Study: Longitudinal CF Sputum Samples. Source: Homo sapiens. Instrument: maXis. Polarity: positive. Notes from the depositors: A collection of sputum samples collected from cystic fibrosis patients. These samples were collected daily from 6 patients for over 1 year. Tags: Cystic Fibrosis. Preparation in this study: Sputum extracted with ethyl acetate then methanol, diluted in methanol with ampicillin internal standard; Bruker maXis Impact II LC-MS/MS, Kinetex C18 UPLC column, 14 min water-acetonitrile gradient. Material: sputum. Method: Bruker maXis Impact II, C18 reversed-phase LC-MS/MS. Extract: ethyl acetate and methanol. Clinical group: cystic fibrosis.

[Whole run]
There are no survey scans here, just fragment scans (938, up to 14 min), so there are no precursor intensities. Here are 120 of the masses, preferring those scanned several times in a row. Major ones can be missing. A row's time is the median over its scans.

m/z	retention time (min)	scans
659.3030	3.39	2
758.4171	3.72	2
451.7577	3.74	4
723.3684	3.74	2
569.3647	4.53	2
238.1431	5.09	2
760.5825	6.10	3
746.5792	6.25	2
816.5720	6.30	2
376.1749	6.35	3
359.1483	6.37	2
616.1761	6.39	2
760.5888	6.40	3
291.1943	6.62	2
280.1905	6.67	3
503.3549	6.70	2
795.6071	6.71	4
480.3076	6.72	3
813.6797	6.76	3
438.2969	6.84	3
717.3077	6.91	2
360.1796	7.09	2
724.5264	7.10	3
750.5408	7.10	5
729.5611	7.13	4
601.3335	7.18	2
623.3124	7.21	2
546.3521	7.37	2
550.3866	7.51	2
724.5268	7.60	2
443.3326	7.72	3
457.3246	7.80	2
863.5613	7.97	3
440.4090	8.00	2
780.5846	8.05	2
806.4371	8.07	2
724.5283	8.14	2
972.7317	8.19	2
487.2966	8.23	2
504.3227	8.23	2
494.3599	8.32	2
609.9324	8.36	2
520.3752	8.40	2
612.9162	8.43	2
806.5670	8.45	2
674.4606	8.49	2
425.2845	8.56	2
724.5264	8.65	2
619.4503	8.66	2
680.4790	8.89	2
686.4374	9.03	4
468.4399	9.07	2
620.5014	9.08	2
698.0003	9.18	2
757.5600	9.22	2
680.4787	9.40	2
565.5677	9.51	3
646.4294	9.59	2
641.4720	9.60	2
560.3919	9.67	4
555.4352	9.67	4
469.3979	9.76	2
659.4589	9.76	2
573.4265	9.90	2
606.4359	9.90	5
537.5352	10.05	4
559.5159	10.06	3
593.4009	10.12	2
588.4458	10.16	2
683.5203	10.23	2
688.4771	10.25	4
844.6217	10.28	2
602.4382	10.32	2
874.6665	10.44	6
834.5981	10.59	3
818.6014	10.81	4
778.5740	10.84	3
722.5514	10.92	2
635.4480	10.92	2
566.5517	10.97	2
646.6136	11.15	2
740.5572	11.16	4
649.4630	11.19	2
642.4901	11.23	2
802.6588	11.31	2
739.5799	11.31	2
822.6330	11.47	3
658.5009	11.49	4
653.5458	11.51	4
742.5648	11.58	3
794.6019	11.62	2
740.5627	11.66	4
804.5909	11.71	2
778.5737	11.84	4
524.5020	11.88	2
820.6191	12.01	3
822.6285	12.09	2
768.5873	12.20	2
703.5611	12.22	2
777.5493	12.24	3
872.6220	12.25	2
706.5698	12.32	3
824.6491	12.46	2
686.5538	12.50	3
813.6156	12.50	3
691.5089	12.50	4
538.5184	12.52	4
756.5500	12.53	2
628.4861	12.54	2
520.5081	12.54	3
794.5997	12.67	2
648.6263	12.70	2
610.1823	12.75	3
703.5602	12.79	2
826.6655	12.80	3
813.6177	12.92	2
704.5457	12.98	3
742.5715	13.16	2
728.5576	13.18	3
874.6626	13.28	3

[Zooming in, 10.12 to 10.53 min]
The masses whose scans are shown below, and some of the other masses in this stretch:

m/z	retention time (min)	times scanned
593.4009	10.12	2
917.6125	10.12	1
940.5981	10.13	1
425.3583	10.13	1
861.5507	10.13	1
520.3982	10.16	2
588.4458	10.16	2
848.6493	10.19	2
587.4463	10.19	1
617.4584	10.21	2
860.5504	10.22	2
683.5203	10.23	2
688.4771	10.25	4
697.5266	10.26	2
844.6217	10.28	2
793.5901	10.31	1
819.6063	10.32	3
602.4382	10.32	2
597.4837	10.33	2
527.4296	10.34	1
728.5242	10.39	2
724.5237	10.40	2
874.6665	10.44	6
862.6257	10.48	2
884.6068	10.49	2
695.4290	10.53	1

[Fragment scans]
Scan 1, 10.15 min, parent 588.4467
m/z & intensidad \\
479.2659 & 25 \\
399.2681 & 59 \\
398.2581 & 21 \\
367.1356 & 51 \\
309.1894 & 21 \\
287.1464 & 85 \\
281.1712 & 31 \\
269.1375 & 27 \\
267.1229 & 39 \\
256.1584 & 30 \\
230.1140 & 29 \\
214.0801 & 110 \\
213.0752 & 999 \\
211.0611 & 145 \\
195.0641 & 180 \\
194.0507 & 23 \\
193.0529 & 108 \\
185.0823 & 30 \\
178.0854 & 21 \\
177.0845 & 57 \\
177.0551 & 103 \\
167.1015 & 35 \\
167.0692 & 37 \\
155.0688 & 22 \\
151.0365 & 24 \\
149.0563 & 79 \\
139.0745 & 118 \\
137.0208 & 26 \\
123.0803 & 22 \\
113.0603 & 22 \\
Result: C32H62NO8+; most likely C32H58O8 as [M+NH4]+. No structure assigned. (p = 0.83).
Ranked candidates for C32H58O8 [M+NH4]+:
- 0.27 tris(2-ethylhexyl) 2-acetyloxypropane-1,2,3-tricarboxylate, CCCCC(CC)COC(=O)CC(CC(=O)OCC(CC)CCCC)(OC(C)=O)C(=O)OCC(CC)CCCC
- 0.73 other
Peaks:
- 287.1464 C14H23O6+
- 213.0752 C10H13O5+
- 211.0611 C10H11O5+
- 195.0641 C10H11O4+
- 177.0551 C10H9O3+
- 139.0745 C8H11O2+

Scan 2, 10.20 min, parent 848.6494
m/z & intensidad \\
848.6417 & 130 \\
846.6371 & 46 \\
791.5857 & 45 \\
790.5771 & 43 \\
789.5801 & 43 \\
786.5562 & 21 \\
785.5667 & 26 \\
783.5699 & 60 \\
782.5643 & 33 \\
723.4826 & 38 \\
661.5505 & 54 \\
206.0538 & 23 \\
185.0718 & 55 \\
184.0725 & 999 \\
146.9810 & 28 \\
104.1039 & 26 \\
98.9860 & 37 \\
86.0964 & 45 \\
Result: C50H91NO7P+; most likely C50H90NO7P as [M+H]+. No structure assigned. (p = 0.75).
Peaks:
- 791.5857 C47H84O7P+ (loss of C3H7N)
- 790.5771 C46H81NO7P+ (loss of C4H10)
- 789.5801 C47H82O7P+ (loss of C3H9N)
- 661.5505 C38H78O6P+
- 86.0964 C5H12N+

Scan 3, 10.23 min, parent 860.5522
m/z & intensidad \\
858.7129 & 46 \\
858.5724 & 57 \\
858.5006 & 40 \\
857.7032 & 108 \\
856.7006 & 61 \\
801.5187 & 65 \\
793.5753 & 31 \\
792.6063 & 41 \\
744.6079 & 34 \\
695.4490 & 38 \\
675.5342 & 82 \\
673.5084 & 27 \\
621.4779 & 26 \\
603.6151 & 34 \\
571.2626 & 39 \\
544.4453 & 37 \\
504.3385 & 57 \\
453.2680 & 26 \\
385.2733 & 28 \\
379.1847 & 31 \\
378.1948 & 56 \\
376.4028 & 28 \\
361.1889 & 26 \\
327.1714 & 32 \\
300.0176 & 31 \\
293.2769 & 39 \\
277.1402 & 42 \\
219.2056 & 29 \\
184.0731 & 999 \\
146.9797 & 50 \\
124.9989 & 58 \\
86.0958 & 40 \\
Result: Best ion formula, uncertain: C47H84KNO8P+.
Peaks:
- 801.5187 C45H79KO7P+ (loss of C2H5NO)
- 277.1402 C16H21O4+

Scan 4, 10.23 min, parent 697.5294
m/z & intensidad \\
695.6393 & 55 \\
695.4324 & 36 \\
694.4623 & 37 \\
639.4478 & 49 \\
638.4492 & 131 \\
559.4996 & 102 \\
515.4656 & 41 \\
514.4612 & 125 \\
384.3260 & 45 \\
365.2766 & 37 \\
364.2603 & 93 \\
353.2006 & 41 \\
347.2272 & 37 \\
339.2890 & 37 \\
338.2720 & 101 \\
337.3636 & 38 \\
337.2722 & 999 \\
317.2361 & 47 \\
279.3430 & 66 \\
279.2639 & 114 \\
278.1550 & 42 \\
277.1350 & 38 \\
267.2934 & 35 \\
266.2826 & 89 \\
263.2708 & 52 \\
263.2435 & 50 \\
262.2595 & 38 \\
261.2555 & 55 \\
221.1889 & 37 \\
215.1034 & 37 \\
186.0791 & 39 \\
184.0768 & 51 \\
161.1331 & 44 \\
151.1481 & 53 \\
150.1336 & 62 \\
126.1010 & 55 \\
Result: Tentatively the lipid SM 32:1;O2 (C37H75N2O6P, [M+Na]+). A better scan would help confirm this. (p = 0.65).
Peaks:
- 639.4478 C33H65N2NaO6P+ (loss of C4H10)
- 638.4492 C34H66NNaO6P+ (loss of C3H9N)
- 279.2639 C17H36NaO+
- 266.2826 C18H36N+
- 263.2435 C15H32N2Na+
- 161.1331 C12H17+
- 151.1481 C11H19+

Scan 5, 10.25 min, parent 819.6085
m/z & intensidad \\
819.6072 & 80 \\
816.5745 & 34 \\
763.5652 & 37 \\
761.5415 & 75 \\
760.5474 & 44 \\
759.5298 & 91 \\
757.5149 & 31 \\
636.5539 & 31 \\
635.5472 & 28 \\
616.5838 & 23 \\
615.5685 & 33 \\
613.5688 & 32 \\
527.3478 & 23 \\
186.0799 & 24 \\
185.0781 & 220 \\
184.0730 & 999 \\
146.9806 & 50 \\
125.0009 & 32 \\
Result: Tentatively the lipid SM 42:7;O3 (C47H83N2O7P, [M+H]+). (p = 0.65).
Peaks:
- 819.6072 C47H84N2O7P+ (precursor)
- 761.5415 C45H78O7P+ (loss of C2H6N2)
- 759.5298 C45H76O7P+ (loss of C2H8N2)

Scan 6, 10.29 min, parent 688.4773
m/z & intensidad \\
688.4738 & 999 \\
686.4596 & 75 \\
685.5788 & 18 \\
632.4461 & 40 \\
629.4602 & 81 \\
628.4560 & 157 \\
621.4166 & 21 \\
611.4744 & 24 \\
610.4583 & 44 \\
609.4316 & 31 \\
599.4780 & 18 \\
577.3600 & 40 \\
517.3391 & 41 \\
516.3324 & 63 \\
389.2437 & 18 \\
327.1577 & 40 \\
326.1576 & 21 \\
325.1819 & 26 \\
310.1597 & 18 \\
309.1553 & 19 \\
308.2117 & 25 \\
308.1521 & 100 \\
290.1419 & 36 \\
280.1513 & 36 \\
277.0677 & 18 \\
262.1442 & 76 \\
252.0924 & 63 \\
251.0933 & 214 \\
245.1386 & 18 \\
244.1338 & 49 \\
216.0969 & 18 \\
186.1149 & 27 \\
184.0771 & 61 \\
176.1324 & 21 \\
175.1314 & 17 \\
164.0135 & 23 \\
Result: Best ion formula, uncertain: C40H66NO8+.
Peaks:
- 688.4738 C40H66NO8+ (precursor)
- 632.4461 C37H62NO7+ (loss of C3H4O)
- 628.4560 C38H62NO6+ (loss of C2H4O2)
- 621.4166 C39H57O6+
- 609.4316 C35H61O8+ (loss of C5H5N)
- 516.3324 C30H46NO6+
- 327.1577 C20H23O4+
- 326.1576 C16H24NO6+
- 310.1597 C23H20N+
- 277.0677 C14H13O6+
- 262.1442 C15H20NO3+
- 244.1338 C15H18NO2+
- 175.1314 C9H19O3+

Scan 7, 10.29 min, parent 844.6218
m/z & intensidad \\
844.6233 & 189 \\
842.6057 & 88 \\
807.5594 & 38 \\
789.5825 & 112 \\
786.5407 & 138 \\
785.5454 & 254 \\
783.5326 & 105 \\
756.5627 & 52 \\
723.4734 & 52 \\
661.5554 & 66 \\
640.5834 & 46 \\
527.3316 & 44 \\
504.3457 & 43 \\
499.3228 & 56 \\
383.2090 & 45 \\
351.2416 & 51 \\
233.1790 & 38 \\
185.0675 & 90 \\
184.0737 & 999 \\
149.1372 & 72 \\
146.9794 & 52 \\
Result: Best ion formula, uncertain: C48H88NNaO7P+. (p = 0.52).
Peaks:
- 844.6233 C48H88NNaO7P+ (precursor)
- 789.5825 C47H82O7P+
- 786.5407 C44H78NNaO7P+ (loss of C4H10)
- 785.5454 C45H79NaO7P+ (loss of C3H9N)

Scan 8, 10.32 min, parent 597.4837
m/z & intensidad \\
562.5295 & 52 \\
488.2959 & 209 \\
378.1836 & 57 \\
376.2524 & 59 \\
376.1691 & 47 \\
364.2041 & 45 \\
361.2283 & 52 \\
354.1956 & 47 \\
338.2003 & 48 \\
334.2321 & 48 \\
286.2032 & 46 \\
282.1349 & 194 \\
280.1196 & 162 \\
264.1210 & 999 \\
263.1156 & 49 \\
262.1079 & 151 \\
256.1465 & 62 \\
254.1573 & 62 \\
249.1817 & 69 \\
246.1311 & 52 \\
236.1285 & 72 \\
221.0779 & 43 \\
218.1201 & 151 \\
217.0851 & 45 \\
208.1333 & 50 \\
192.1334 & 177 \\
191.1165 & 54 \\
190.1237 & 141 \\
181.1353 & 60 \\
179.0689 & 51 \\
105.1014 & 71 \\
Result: Best ion formula, uncertain: C34H65N2O6+. This ion alone may not settle the call. (p = 0.58).
Peaks:
- 264.1210 C14H18NO4+
- 262.1079 C14H16NO4+
- 254.1573 C10H24NO6+
- 249.1817 C11H25N2O4+
- 246.1311 C11H20NO5+
- 236.1285 C13H18NO3+
- 221.0779 C7H13N2O6+
- 217.0851 C13H13O3+
- 208.1333 C12H18NO2+
- 191.1165 C11H15N2O+
- 190.1237 C12H16NO+
- 179.0689 C10H11O3+
- 105.1014 C4H13N2O+

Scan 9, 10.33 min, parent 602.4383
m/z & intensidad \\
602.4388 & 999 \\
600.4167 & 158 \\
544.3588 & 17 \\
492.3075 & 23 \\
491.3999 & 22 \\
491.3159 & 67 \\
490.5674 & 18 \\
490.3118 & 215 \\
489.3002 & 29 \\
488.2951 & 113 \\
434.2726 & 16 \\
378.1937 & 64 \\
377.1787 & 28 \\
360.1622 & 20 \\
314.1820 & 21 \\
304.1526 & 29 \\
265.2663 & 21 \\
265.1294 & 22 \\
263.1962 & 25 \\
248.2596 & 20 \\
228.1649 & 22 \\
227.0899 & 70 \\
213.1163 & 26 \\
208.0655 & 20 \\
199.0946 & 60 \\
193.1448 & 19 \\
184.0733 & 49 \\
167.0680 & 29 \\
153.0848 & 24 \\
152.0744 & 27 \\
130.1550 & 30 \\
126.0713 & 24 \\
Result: Best ion formula, uncertain: C34H61NNaO6+. (p = 0.57).
Peaks:
- 602.4388 C34H61NNaO6+ (precursor)
- 544.3588 C30H51NNaO6+ (loss of C4H10)
- 490.3118 C26H45NNaO6+
- 488.2951 C26H43NNaO6+
- 263.1962 C15H28NaO2+
- 167.0680 C7H12NaO3+

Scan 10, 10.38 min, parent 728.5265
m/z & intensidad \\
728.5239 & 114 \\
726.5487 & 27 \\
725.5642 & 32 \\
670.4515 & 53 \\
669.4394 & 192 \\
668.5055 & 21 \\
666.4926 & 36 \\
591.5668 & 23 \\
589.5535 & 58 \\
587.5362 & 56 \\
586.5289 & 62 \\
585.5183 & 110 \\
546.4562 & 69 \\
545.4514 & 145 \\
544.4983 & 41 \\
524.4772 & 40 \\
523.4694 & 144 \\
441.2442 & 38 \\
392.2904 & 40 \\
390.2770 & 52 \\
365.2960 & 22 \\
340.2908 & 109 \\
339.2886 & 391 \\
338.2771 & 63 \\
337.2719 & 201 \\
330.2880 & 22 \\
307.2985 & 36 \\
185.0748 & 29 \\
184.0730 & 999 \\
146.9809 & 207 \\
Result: C40H75NO8P+; most likely C40H74NO8P as [M+H]+. No structure assigned. (p = 0.89).
Peaks:
- 728.5239 C40H75NO8P+ (precursor)
- 589.5535 C39H73O3+
- 587.5362 C39H71O3+
- 523.4694 C33H63O4+
- 339.2886 C21H39O3+
- 337.2719 C21H37O3+

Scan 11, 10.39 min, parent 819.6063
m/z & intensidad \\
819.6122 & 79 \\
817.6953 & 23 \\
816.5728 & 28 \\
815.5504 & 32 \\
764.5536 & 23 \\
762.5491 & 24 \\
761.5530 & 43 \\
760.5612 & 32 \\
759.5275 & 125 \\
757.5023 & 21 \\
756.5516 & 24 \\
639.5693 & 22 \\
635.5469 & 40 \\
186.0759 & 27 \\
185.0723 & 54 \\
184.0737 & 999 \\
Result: Probably PC O-40:7, C48H84NO7P, as [M+H]+. The selected precursor is its M+1 isotope peak. (p = 0.88)

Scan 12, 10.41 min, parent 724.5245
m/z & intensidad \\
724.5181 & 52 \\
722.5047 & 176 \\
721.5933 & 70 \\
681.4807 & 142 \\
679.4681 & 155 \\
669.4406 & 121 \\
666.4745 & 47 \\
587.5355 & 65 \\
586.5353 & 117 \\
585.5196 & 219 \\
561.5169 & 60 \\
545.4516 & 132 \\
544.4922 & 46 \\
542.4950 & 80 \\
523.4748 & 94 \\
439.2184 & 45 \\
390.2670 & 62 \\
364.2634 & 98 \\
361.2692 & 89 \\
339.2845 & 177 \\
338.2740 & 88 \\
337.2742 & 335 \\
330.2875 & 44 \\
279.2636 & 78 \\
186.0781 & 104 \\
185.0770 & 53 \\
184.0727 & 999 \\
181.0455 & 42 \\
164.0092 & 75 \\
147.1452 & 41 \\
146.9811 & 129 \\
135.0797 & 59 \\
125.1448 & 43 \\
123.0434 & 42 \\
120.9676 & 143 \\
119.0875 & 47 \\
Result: Best ion formula, uncertain: C41H75NO7P+.
Peaks:
- 724.5181 C41H75NO7P+ (precursor)
- 681.4807 C39H70O7P+ (loss of C2H5N)
- 679.4681 C39H68O7P+ (loss of C2H7N)
- 587.5355 C39H71O3+
- 542.4950 C36H64NO2+
- 337.2742 C21H37O3+
- 164.0092 C4H7NO4P+
- 135.0797 C9H11O+
- 123.0434 C7H7O2+
- 120.9676 C2H2O4P+

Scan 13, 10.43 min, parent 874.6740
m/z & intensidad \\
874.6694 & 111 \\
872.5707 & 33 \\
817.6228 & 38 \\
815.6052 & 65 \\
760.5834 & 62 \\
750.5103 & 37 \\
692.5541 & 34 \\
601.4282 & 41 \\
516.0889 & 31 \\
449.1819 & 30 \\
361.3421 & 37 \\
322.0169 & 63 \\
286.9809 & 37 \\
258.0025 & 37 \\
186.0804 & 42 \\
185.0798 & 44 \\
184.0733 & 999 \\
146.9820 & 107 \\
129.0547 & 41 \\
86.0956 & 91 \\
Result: C52H93NO7P+; most likely C52H92NO7P as [M+H]+. No structure assigned. A better scan would help confirm this. (p = 0.74).
Peaks:
- 874.6694 C52H93NO7P+ (precursor)
- 185.0798 C9H13O4+
- 129.0547 C6H9O3+
- 86.0956 C5H12N+

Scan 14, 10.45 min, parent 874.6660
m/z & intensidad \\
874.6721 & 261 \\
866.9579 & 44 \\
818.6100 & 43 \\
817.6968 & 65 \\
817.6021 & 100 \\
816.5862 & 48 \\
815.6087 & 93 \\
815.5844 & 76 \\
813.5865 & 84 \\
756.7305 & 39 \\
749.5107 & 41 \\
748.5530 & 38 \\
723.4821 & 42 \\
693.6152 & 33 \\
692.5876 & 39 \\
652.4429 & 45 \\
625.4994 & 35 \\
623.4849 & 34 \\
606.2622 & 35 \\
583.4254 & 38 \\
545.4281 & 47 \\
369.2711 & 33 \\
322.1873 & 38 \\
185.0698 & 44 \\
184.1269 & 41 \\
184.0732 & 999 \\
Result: C52H93NO7P+; most likely C52H92NO7P as [M+H]+. No structure assigned. A better scan would help confirm this. (p = 0.77).
Peaks:
- 874.6721 C52H93NO7P+ (precursor)
- 818.6100 C48H85NO7P+ (loss of C4H8)
- 817.6021 C49H86O7P+ (loss of C3H7N)
- 816.5862 C48H83NO7P+ (loss of C4H10)
- 545.4281 C31H62O5P+

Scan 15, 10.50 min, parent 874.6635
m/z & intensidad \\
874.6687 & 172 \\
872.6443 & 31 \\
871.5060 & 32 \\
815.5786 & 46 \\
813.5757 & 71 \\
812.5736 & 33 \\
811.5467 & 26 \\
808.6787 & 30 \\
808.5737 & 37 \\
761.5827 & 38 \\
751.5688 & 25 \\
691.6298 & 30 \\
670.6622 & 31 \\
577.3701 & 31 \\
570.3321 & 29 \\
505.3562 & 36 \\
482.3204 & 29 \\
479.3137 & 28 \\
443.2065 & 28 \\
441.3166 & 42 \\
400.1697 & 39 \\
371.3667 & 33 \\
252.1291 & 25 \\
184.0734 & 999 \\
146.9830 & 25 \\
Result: Probably PC O-44:7, C52H92NO7P, as [M+H]+. A better scan would help confirm this. (p = 0.71)

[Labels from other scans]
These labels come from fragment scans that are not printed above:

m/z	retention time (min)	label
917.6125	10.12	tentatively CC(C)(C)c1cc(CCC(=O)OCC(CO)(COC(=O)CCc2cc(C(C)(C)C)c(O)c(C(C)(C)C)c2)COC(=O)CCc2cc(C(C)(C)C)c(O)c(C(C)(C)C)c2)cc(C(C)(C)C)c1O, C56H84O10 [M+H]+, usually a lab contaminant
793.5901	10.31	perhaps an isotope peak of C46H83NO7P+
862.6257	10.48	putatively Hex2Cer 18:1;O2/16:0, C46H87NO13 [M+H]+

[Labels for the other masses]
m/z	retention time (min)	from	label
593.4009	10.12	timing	probably [M+Na]+ of the molecule that gives 588.4458 (C32H58O8)
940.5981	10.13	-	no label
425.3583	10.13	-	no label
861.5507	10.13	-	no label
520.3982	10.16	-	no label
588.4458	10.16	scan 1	probably C32H58O8 [M+NH4]+
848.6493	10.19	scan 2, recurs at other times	probably C50H90NO7P [M+H]+ (perhaps background, or a peak's tail)
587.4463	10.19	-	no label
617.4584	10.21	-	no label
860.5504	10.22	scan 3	tentatively C47H84KNO8P+
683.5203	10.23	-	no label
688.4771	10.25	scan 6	tentatively C40H66NO8+
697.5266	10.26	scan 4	tentatively SM 32:1;O2, C37H75N2O6P [M+Na]+
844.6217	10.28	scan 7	tentatively C48H88NNaO7P+
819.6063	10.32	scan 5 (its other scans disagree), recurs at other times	tentatively SM 42:7;O3, C47H83N2O7P [M+H]+ (perhaps background, or a peak's tail)
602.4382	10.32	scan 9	tentatively C34H61NNaO6+
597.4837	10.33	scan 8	tentatively C34H65N2O6+
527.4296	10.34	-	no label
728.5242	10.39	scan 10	probably C40H74NO8P [M+H]+
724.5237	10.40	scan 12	tentatively C41H75NO7P+
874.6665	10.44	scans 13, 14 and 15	likely PC O-44:7, C52H92NO7P [M+H]+
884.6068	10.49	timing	probably [M+Na]+ of the molecule that gives 862.6257 (putatively Hex2Cer 18:1;O2/16:0)
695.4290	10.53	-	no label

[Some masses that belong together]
- At 10.16 min, 2 masses probably come from one molecule, C32H58O8: 588.4458 [M+NH4]+ and 593.4009 [M+Na]+.
- At 10.48 min, 2 masses probably come from one molecule, putatively Hex2Cer 18:1;O2/16:0 (C46H87NO13): 862.6257 [M+H]+ and 884.6068 [M+Na]+.